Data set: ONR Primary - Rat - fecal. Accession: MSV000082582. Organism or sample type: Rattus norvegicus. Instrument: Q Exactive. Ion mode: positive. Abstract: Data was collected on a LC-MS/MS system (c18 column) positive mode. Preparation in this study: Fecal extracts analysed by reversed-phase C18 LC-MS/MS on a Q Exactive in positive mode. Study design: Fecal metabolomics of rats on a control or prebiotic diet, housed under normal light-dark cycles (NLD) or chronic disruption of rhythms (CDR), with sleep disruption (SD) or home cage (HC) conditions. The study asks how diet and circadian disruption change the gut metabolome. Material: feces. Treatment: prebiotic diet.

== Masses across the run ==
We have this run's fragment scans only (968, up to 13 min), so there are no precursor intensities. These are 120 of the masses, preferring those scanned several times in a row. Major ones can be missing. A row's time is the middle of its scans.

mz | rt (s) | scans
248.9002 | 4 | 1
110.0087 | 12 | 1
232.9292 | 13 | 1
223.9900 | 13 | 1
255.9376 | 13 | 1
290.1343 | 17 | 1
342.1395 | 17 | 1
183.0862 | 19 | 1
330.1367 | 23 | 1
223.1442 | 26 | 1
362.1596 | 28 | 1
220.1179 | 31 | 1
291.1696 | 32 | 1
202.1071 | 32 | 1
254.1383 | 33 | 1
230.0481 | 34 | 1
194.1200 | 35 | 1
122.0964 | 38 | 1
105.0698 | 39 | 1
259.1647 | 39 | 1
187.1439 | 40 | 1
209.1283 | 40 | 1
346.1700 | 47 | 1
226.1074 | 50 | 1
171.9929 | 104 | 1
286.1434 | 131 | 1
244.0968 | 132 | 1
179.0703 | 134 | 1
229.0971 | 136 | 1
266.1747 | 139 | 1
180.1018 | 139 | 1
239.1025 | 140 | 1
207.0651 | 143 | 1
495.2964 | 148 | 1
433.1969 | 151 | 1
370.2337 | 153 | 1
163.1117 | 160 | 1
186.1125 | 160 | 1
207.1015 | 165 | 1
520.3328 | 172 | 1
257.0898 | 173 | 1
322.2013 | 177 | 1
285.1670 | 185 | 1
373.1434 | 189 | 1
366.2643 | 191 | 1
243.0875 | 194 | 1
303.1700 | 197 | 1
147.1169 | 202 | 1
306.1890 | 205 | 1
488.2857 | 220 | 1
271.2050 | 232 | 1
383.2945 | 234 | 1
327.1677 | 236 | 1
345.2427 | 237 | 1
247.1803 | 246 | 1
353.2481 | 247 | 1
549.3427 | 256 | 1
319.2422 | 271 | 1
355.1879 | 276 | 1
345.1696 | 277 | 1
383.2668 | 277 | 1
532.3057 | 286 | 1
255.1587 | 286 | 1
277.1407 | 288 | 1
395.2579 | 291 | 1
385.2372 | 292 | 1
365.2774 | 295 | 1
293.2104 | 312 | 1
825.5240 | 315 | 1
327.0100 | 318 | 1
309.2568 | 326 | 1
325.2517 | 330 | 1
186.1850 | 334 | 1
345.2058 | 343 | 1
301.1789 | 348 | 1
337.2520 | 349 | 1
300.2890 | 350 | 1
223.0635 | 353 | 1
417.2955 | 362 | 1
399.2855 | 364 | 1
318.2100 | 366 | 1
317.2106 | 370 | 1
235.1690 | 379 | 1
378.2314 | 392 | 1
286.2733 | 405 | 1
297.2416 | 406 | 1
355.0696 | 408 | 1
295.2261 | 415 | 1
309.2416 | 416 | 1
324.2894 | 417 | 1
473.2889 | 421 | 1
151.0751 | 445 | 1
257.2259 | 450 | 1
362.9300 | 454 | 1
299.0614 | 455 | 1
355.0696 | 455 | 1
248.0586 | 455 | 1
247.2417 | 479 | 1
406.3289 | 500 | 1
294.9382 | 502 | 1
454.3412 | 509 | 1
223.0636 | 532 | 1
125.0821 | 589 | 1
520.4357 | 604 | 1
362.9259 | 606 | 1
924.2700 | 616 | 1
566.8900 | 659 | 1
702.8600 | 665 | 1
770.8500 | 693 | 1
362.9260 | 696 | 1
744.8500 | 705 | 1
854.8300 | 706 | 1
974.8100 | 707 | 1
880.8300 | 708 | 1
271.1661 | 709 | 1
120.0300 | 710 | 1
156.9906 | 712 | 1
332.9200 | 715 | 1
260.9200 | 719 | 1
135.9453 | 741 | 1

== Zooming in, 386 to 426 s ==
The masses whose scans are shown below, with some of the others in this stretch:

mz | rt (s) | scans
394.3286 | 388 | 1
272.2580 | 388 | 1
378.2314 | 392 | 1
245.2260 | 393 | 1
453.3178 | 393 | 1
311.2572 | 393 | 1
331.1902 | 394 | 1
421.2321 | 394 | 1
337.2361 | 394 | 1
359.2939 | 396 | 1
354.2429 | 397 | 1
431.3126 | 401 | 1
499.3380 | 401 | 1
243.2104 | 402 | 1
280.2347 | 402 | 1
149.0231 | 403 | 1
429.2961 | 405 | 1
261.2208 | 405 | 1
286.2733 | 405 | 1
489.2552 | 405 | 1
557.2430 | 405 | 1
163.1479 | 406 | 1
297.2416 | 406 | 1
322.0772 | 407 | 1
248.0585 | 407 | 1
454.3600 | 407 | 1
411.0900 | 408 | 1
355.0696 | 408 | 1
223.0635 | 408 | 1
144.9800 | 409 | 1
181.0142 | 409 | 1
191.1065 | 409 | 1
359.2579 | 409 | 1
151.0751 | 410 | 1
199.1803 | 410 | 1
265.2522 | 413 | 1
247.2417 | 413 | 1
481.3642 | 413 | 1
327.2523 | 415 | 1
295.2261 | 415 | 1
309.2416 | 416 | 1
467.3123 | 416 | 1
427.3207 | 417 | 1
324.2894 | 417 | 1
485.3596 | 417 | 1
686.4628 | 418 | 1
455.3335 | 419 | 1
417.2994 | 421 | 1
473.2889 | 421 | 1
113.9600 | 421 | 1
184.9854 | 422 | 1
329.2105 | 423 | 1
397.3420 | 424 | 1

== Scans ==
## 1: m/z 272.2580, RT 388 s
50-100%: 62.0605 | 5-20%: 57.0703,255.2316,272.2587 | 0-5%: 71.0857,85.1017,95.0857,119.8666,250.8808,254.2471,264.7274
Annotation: Level 3: NAE 14:0 | C16H33NO2 | [M+H]+.
Peak assignments:
  m/z 57.0703 C4H9+
  m/z 62.0605 C2H8NO+
  m/z 71.0857 C5H11+
  m/z 255.2316 C16H31O2+
  m/z 272.2587 precursor

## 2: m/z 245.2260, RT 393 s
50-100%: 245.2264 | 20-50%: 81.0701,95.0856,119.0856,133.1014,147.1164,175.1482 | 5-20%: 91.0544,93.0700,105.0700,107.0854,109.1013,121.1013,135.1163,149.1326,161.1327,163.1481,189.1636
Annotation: Composition C18H29+; not identified further.
Peak assignments:
  m/z 81.0701 C6H9+
  m/z 91.0544 C7H7+
  m/z 93.0700 C7H9+
  m/z 95.0856 C7H11+
  m/z 105.0700 C8H9+
  m/z 107.0854 C8H11+
  m/z 109.1013 C8H13+
  m/z 119.0856 C9H11+
  m/z 121.1013 C9H13+
  m/z 133.1014 C10H13+
  m/z 135.1163 C10H15+
  m/z 147.1164 C11H15+
  m/z 149.1326 C11H17+
  m/z 161.1327 C12H17+
  m/z 163.1481 C12H19+
  m/z 175.1482 C13H19+
  m/z 189.1636 C14H21+
  m/z 245.2264 precursor

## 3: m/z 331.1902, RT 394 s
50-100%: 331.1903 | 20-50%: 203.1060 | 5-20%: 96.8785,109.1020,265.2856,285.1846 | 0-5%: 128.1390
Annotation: Composition C20H27O4+; not identified further.
Peak assignments:
  m/z 109.1020 C8H13+
  m/z 203.1060 C13H15O2+
  m/z 285.1846 C19H25O2+
  m/z 331.1903 precursor
Ranked candidates for C20H26O4 [M+H]+:
  COc1cc(C2(C(=O)O)CCCCC2)c(OC)c2c1C1CCC2C1 0.09
  CC(C)c1c(O)cc2c(c1O)C1CC3C(C)(C)CCCC23C(=O)O1 0.04
  CC(C)c1cc2c(cc1O)C(=O)CC1C(C)(C(=O)O)CCCC21C 0.03
  something else 0.84

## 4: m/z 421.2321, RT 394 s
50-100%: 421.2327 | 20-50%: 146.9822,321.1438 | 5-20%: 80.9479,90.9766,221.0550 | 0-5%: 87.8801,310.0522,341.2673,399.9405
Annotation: C18H39NaO7P+; most likely C18H39O7P as [M+Na]+. No structure assigned. Class: Organic phosphoric acids and derivatives.
Peak assignments:
  m/z 146.9822 C2H5NaO4P+
  m/z 221.0550 C6H15NaO5P+
  m/z 321.1438 C12H27NaO6P+
  m/z 341.2673 C18H38NaO4+
  m/z 421.2327 precursor
Ranked candidates for C18H39O7P [M+Na]+:
  Tri(butoxyethyl)phosphate, CCCCOCCOP(=O)(OCCOCCCC)OCCOCCCC 0.17
  something else 0.83

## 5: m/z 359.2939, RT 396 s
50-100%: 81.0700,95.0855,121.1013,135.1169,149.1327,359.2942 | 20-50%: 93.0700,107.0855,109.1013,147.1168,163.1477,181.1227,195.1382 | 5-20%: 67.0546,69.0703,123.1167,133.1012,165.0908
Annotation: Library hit: Lithocholic acid; C24H40O3; [M+H-H2O]+; CC(CCC(=O)O)C1CCC2C3CCC4CC(O)CCC4(C)C3CCC12C. (Steroids and steroid derivatives).
Peak assignments:
  m/z 67.0546 C5H7+
  m/z 69.0703 C5H9+
  m/z 81.0700 C6H9+
  m/z 93.0700 C7H9+
  m/z 95.0855 C7H11+
  m/z 107.0855 C8H11+
  m/z 109.1013 C8H13+
  m/z 121.1013 C9H13+
  m/z 123.1167 C9H15+
  m/z 133.1012 C10H13+
  m/z 135.1169 C10H15+
  m/z 147.1168 C11H15+
  m/z 149.1327 C11H17+
  m/z 163.1477 C12H19+
  m/z 181.1227 C11H17O2+
  m/z 195.1382 C12H19O2+
  m/z 359.2942 precursor

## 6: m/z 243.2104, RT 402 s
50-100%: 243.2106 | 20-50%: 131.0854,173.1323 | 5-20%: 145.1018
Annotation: Composition C18H27+; not identified further.
Peak assignments:
  m/z 131.0854 C10H11+
  m/z 145.1018 C11H13+
  m/z 173.1323 C13H17+
  m/z 243.2106 precursor

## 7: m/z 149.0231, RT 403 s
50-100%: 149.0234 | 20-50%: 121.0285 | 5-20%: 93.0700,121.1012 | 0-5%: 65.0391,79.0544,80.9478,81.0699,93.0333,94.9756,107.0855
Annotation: Composition C8H5O3+; not identified further.
Peak assignments:
  m/z 65.0391 C5H5+
  m/z 93.0333 C6H5O+
  m/z 121.0285 C7H5O2+
  m/z 149.0234 precursor

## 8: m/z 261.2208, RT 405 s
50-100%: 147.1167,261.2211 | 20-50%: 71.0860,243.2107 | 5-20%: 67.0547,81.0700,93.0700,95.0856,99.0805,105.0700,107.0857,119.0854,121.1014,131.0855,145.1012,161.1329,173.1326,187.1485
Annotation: Composition C18H29O+; not identified further. Class: Fatty Acyls.
Peak assignments:
  m/z 67.0547 C5H7+
  m/z 71.0860 C5H11+
  m/z 81.0700 C6H9+
  m/z 93.0700 C7H9+
  m/z 95.0856 C7H11+
  m/z 99.0805 C6H11O+
  m/z 105.0700 C8H9+
  m/z 107.0857 C8H11+
  m/z 119.0854 C9H11+
  m/z 121.1014 C9H13+
  m/z 131.0855 C10H11+
  m/z 145.1012 C11H13+
  m/z 147.1167 C11H15+
  m/z 161.1329 C12H17+
  m/z 173.1326 C13H17+
  m/z 187.1485 C14H19+
  m/z 243.2107 C18H27+
  m/z 261.2211 precursor

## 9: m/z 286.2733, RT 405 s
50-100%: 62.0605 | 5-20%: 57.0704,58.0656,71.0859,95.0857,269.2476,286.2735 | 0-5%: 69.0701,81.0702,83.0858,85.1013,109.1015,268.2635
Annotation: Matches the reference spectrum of Pentadecanoyl Ethanolamide. Formula C17H35NO2, ion [M+H]+, structure CCCCCCCCCCCCCCC(=O)NCCO. Chain isomers are possible. Compound class: Organonitrogen compounds.
Peak assignments:
  m/z 57.0704 C4H9+
  m/z 62.0605 C2H8NO+
  m/z 69.0701 C5H9+
  m/z 71.0859 C5H11+
  m/z 81.0702 C6H9+
  m/z 83.0858 C6H11+
  m/z 85.1013 C6H13+
  m/z 95.0857 C7H11+
  m/z 109.1015 C8H13+
  m/z 268.2635 C17H34NO+
  m/z 269.2476 C17H33O2+
  m/z 286.2735 precursor

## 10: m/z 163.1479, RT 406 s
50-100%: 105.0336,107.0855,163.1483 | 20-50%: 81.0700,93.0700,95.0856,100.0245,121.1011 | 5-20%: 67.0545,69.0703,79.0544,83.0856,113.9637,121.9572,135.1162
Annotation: Composition C12H19+; not identified further.
Peak assignments:
  m/z 67.0545 C5H7+
  m/z 69.0703 C5H9+
  m/z 79.0544 C6H7+
  m/z 81.0700 C6H9+
  m/z 83.0856 C6H11+
  m/z 93.0700 C7H9+
  m/z 95.0856 C7H11+
  m/z 107.0855 C8H11+
  m/z 121.1011 C9H13+
  m/z 135.1162 C10H15+
  m/z 163.1483 precursor

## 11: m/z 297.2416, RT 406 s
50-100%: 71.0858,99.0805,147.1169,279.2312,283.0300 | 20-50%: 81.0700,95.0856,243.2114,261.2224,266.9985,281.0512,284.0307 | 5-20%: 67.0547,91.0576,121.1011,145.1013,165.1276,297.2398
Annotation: A weak lead: FA 18:2;O, C18H32O3, [M+H]+.
Peak assignments:
  m/z 67.0547 C5H7+
  m/z 71.0858 C5H11+
  m/z 81.0700 C6H9+
  m/z 95.0856 C7H11+
  m/z 99.0805 C6H11O+
  m/z 121.1011 C9H13+
  m/z 145.1013 C11H13+
  m/z 147.1169 C11H15+
  m/z 165.1276 C11H17O+
  m/z 243.2114 C18H27+
  m/z 261.2224 C18H29O+
  m/z 279.2312 C18H31O2+
  m/z 297.2398 precursor

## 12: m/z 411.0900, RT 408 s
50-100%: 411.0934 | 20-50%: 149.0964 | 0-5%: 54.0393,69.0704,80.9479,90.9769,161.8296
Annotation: Low-mass fragments fit 149.0964 C10H13O+, 69.0704 C5H9+.

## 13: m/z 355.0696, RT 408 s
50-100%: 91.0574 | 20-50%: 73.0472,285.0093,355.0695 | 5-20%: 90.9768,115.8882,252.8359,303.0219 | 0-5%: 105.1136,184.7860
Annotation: Likely siloxane background ion.

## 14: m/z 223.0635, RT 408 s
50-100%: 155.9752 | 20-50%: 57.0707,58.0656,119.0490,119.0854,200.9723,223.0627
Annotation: Likely inorganic or metal-containing ion. A better scan would help confirm this.

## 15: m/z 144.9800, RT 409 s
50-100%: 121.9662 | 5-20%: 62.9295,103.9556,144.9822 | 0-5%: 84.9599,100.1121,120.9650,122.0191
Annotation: Likely inorganic or metal-containing ion.

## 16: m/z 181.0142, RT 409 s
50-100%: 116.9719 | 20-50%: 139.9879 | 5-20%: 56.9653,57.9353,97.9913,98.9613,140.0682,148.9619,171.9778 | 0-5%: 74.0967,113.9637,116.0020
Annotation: Likely inorganic or metal-containing ion.

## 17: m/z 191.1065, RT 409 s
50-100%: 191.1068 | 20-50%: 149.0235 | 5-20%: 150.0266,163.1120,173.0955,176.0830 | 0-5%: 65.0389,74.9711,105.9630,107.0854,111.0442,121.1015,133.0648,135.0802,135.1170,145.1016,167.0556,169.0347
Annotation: Composition C12H15O2+; not identified further. A better scan would help confirm this.

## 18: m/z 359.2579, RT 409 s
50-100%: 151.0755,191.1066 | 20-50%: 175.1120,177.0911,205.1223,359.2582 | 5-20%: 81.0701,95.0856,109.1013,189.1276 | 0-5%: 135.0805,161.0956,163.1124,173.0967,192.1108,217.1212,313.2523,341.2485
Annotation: Composition C23H35O3+; not identified further.
Peak assignments:
  m/z 81.0701 C6H9+
  m/z 95.0856 C7H11+
  m/z 109.1013 C8H13+
  m/z 151.0755 C9H11O2+
  m/z 161.0956 C11H13O+
  m/z 173.0967 C12H13O+
  m/z 175.1120 C12H15O+
  m/z 177.0911 C11H13O2+
  m/z 189.1276 C13H17O+
  m/z 191.1066 C12H15O2+
  m/z 205.1223 C13H17O2+
  m/z 341.2485 C23H33O2+
  m/z 359.2582 precursor

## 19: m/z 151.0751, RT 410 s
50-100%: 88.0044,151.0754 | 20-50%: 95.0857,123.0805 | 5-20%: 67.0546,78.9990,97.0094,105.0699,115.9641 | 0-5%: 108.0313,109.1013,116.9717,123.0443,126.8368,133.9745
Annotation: Composition C9H11O2+; not identified further. A better scan would help confirm this.

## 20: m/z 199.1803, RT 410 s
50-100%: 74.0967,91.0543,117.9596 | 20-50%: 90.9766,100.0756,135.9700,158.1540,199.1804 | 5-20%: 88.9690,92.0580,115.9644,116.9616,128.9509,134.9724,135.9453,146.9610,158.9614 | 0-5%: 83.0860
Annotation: C11H23N2O+; most likely C11H22N2O as [M+H]+. No structure assigned. A better scan would help confirm this.
Peak assignments:
  m/z 74.0967 C4H12N+
  m/z 83.0860 C6H11+
  m/z 91.0543 C7H7+
  m/z 100.0756 C5H10NO+
  m/z 158.1540 C9H20NO+
  m/z 199.1804 precursor
Ranked candidates for C11H22N2O [M+H]+:
  3-cyclohexyl-1,1-diethylurea, CCN(CC)C(=O)NC1CCCCC1 0.35
  something else 0.65

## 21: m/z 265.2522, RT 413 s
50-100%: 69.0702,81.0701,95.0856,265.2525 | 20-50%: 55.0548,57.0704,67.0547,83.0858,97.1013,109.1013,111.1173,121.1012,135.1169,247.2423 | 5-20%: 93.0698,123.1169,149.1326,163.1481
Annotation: FA 18:1, C18H34O2, [M+H-H2O]+ (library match). (fatty acid).
Peak assignments:
  m/z 55.0548 C4H7+
  m/z 57.0704 C4H9+
  m/z 67.0547 C5H7+
  m/z 69.0702 C5H9+
  m/z 81.0701 C6H9+
  m/z 83.0858 C6H11+
  m/z 93.0698 C7H9+
  m/z 95.0856 C7H11+
  m/z 97.1013 C7H13+
  m/z 109.1013 C8H13+
  m/z 111.1173 C8H15+
  m/z 121.1012 C9H13+
  m/z 123.1169 C9H15+
  m/z 135.1169 C10H15+
  m/z 149.1326 C11H17+
  m/z 163.1481 C12H19+
  m/z 247.2423 C18H31+
  m/z 265.2525 precursor

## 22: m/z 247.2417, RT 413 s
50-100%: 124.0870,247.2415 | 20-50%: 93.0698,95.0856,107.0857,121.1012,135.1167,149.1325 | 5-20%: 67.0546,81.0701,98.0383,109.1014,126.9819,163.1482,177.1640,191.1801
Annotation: Elutes with scan 21, and together they fit one molecule, C18H34O2, as [M+H-H2O]+ there and [M+H-2H2O]+ here. That would make the ion C18H31+.
Peak assignments:
  m/z 67.0546 C5H7+
  m/z 81.0701 C6H9+
  m/z 93.0698 C7H9+
  m/z 95.0856 C7H11+
  m/z 107.0857 C8H11+
  m/z 109.1014 C8H13+
  m/z 121.1012 C9H13+
  m/z 135.1167 C10H15+
  m/z 149.1325 C11H17+
  m/z 163.1482 C12H19+
  m/z 177.1640 C13H21+
  m/z 191.1801 C14H23+
  m/z 247.2415 precursor
Ranked candidates:
  octadeca-7,9,12-trien-6-ol, CCCCCC=CCC=CC=CC(O)CCCCC as [M+H-H2O]+ 0.16
  octadeca-9,12,15-trien-8-ol, CCC=CCC=CCC=CC(O)CCCCCCC as [M+H-H2O]+ 0.08
  octadeca-3,6,9,12-tetraene, CCC=CCC=CCC=CCC=CCCCCC as [M+H]+ 0.06
  something else 0.70

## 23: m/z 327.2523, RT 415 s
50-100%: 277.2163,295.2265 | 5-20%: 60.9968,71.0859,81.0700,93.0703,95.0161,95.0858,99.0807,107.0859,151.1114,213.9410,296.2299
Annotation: C19H35O4+; most likely C19H34O4 as [M+H]+. No structure assigned. Class: Fatty Acyls.
Peak assignments:
  m/z 71.0859 C5H11+
  m/z 81.0700 C6H9+
  m/z 93.0703 C7H9+
  m/z 95.0858 C7H11+
  m/z 99.0807 C6H11O+
  m/z 107.0859 C8H11+
  m/z 151.1114 C10H15O+
  m/z 277.2163 C18H29O2+
  m/z 295.2265 C18H31O3+
Ranked candidates for C19H34O4 [M+H]+:
  methyl 10,13-dioxooctadecanoate, CCCCCC(=O)CCC(=O)CCCCCCCCC(=O)OC 0.05
  dimethyl heptadec-8-enedioate, COC(=O)CCCCCCC=CCCCCCCCC(=O)OC 0.04
  methyl 9,12-dioxooctadecanoate, CCCCCCC(=O)CCC(=O)CCCCCCCC(=O)OC 0.03
  something else 0.88

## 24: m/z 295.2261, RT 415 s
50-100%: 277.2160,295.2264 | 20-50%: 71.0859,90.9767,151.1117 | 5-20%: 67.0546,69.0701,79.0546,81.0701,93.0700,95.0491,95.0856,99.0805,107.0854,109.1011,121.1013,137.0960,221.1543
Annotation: Composition C18H31O3+; not identified further.
Peak assignments:
  m/z 67.0546 C5H7+
  m/z 69.0701 C5H9+
  m/z 71.0859 C5H11+
  m/z 79.0546 C6H7+
  m/z 81.0701 C6H9+
  m/z 93.0700 C7H9+
  m/z 95.0491 C6H7O+
  m/z 95.0856 C7H11+
  m/z 99.0805 C6H11O+
  m/z 107.0854 C8H11+
  m/z 109.1011 C8H13+
  m/z 121.1013 C9H13+
  m/z 137.0960 C9H13O+
  m/z 151.1117 C10H15O+
  m/z 221.1543 C14H21O2+
  m/z 277.2160 C18H29O2+
  m/z 295.2264 precursor

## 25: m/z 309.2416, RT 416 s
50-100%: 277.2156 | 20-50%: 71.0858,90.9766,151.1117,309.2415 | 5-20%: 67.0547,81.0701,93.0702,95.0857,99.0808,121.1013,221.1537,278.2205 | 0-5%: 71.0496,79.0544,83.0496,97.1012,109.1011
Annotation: C19H33O3+; most likely C19H32O3 as [M+H]+. No structure assigned.
Peak assignments:
  m/z 67.0547 C5H7+
  m/z 71.0496 C4H7O+
  m/z 71.0858 C5H11+
  m/z 79.0544 C6H7+
  m/z 81.0701 C6H9+
  m/z 83.0496 C5H7O+
  m/z 93.0702 C7H9+
  m/z 95.0857 C7H11+
  m/z 97.1012 C7H13+
  m/z 99.0808 C6H11O+
  m/z 109.1011 C8H13+
  m/z 121.1013 C9H13+
  m/z 151.1117 C10H15O+
  m/z 221.1537 C14H21O2+
  m/z 277.2156 C18H29O2+
  m/z 309.2415 precursor

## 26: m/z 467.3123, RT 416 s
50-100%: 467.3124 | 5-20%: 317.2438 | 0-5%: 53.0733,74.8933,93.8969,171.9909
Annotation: Best ion formula, uncertain: C23H48O7P+. A better scan would help confirm this.

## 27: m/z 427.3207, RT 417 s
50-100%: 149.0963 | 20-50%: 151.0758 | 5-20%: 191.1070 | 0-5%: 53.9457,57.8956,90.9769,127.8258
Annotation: Best ion formula, uncertain: C28H43O3+.
Peak assignments:
  m/z 149.0963 C10H13O+
  m/z 151.0758 C9H11O2+
  m/z 191.1070 C12H15O2+

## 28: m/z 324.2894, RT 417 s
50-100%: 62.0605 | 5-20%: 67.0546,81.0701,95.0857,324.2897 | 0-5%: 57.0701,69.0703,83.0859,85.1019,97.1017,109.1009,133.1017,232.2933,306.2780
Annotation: Lipid NAE 18:2 (C20H37NO2, [M+H]+); chains and positions are not fixed.
Peak assignments:
  m/z 62.0605 C2H8NO+
  m/z 67.0546 C5H7+
  m/z 81.0701 C6H9+
  m/z 95.0857 C7H11+
  m/z 324.2897 precursor

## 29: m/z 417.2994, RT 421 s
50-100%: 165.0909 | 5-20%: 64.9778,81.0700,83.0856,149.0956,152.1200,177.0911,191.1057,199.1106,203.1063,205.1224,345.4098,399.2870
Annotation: C26H41O4+; most likely C26H40O4 as [M+H]+. No structure assigned. Class: Prenol lipids.
Peak assignments:
  m/z 81.0700 C6H9+
  m/z 83.0856 C6H11+
  m/z 149.0956 C10H13O+
  m/z 165.0909 C10H13O2+
  m/z 177.0911 C11H13O2+
  m/z 203.1063 C13H15O2+
  m/z 205.1224 C13H17O2+
Ranked candidates for C26H40O4 [M+H]+:
  CC(=CCCCCC(C)C(=O)O)CCCC1(C)CCc2c(C)c(O)c(C)c(C)c2O1 0.08
  CC(=CCCC(C)CCCC1(C)CCc2c(C)c(O)c(C)c(C)c2O1)CCC(=O)O (in silico) 0.05
  something else 0.87

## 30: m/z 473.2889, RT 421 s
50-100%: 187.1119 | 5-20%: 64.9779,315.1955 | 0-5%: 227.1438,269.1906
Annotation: Candidate ion formulas, none certain: C28H41O6+, score 0.72. Assuming C28H41O6+: assigned product ions: 315.1955 C20H27O3+, 187.1119 C13H15O+.

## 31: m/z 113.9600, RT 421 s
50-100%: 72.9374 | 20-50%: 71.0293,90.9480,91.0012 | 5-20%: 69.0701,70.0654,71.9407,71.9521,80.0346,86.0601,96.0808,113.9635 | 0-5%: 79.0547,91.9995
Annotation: Unknown.

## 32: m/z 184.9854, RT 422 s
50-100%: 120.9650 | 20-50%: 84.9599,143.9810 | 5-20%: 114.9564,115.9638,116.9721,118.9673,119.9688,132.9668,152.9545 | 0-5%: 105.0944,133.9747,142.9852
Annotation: Likely inorganic or metal-containing ion.

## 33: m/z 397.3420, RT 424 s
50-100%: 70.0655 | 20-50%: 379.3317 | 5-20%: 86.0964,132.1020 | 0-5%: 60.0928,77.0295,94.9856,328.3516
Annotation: C23H45N2O3+; most likely C23H44N2O3 as [M+H]+. No structure assigned. Class: Carboxylic acids and derivatives.
Peak assignments:
  m/z 70.0655 C4H8N+
  m/z 86.0964 C5H12N+
  m/z 132.1020 C6H14NO2+
  m/z 379.3317 C23H43N2O2+

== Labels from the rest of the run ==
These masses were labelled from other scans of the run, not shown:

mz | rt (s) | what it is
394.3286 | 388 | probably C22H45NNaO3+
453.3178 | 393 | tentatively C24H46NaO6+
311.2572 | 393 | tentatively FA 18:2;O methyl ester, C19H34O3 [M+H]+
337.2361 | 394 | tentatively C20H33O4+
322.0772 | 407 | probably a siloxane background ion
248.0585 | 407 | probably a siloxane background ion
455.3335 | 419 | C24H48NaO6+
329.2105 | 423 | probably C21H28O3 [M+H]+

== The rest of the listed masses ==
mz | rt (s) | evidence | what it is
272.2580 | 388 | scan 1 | NAE 14:0, C16H33NO2 [M+H]+
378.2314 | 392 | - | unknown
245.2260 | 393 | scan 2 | C18H29+
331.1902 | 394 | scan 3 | C20H27O4+
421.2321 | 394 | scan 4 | probably C18H39O7P [M+Na]+
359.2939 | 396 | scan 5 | putatively Lithocholic acid, C24H40O3 [M+H-H2O]+
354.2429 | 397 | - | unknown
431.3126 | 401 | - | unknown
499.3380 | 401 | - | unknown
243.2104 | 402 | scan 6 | C18H27+
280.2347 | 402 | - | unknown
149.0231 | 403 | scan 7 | C8H5O3+
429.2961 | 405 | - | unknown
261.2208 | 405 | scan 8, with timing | probably [M+H-2H2O]+ of the molecule that gives 297.2416 (tentatively FA 18:2;O)
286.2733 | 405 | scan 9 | putatively Pentadecanoyl Ethanolamide or an isomer, C17H35NO2 [M+H]+
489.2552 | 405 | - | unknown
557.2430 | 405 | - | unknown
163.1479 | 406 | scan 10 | C12H19+
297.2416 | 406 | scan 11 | tentatively FA 18:2;O, C18H32O3 [M+H]+
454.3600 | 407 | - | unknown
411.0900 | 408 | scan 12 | unknown
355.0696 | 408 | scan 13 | probably a siloxane background ion
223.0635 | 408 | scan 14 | probably an inorganic or metal-containing ion
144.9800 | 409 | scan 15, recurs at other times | probably an inorganic or metal-containing ion (perhaps background, or a peak's tail)
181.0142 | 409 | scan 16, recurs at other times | probably an inorganic or metal-containing ion (perhaps background, or a peak's tail)
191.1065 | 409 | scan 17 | probably C12H15O2+
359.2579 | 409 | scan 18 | C23H35O3+
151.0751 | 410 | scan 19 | probably C9H11O2+
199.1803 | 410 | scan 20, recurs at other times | probably C11H22N2O [M+H]+ (perhaps background, or a peak's tail)
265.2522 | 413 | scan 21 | putatively FA 18:1, C18H34O2 [M+H-H2O]+
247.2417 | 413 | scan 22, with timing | probably [M+H-2H2O]+ of the molecule that gives 265.2522 (putatively FA 18:1)
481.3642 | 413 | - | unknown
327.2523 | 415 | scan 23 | probably C19H34O4 [M+H]+
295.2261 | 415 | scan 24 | C18H31O3+
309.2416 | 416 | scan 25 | probably C19H32O3 [M+H]+
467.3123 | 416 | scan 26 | tentatively C23H48O7P+
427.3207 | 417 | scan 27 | tentatively C28H43O3+
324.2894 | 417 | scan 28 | NAE 18:2, C20H37NO2 [M+H]+
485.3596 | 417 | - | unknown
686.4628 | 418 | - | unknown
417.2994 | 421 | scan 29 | probably C26H40O4 [M+H]+
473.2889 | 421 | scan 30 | unknown
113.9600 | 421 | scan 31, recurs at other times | unknown (perhaps background, or a peak's tail)
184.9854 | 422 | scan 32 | probably an inorganic or metal-containing ion
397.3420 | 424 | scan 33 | probably C23H44N2O3 [M+H]+

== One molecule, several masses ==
- At 406 s, 2 masses probably come from one molecule, tentatively FA 18:2;O (C18H32O3): 297.2416 [M+H]+ and 261.2208 [M+H-2H2O]+.
- At 413 s, 2 masses probably come from one molecule, putatively FA 18:1 (C18H34O2): 265.2522 [M+H-H2O]+ and 247.2417 [M+H-2H2O]+.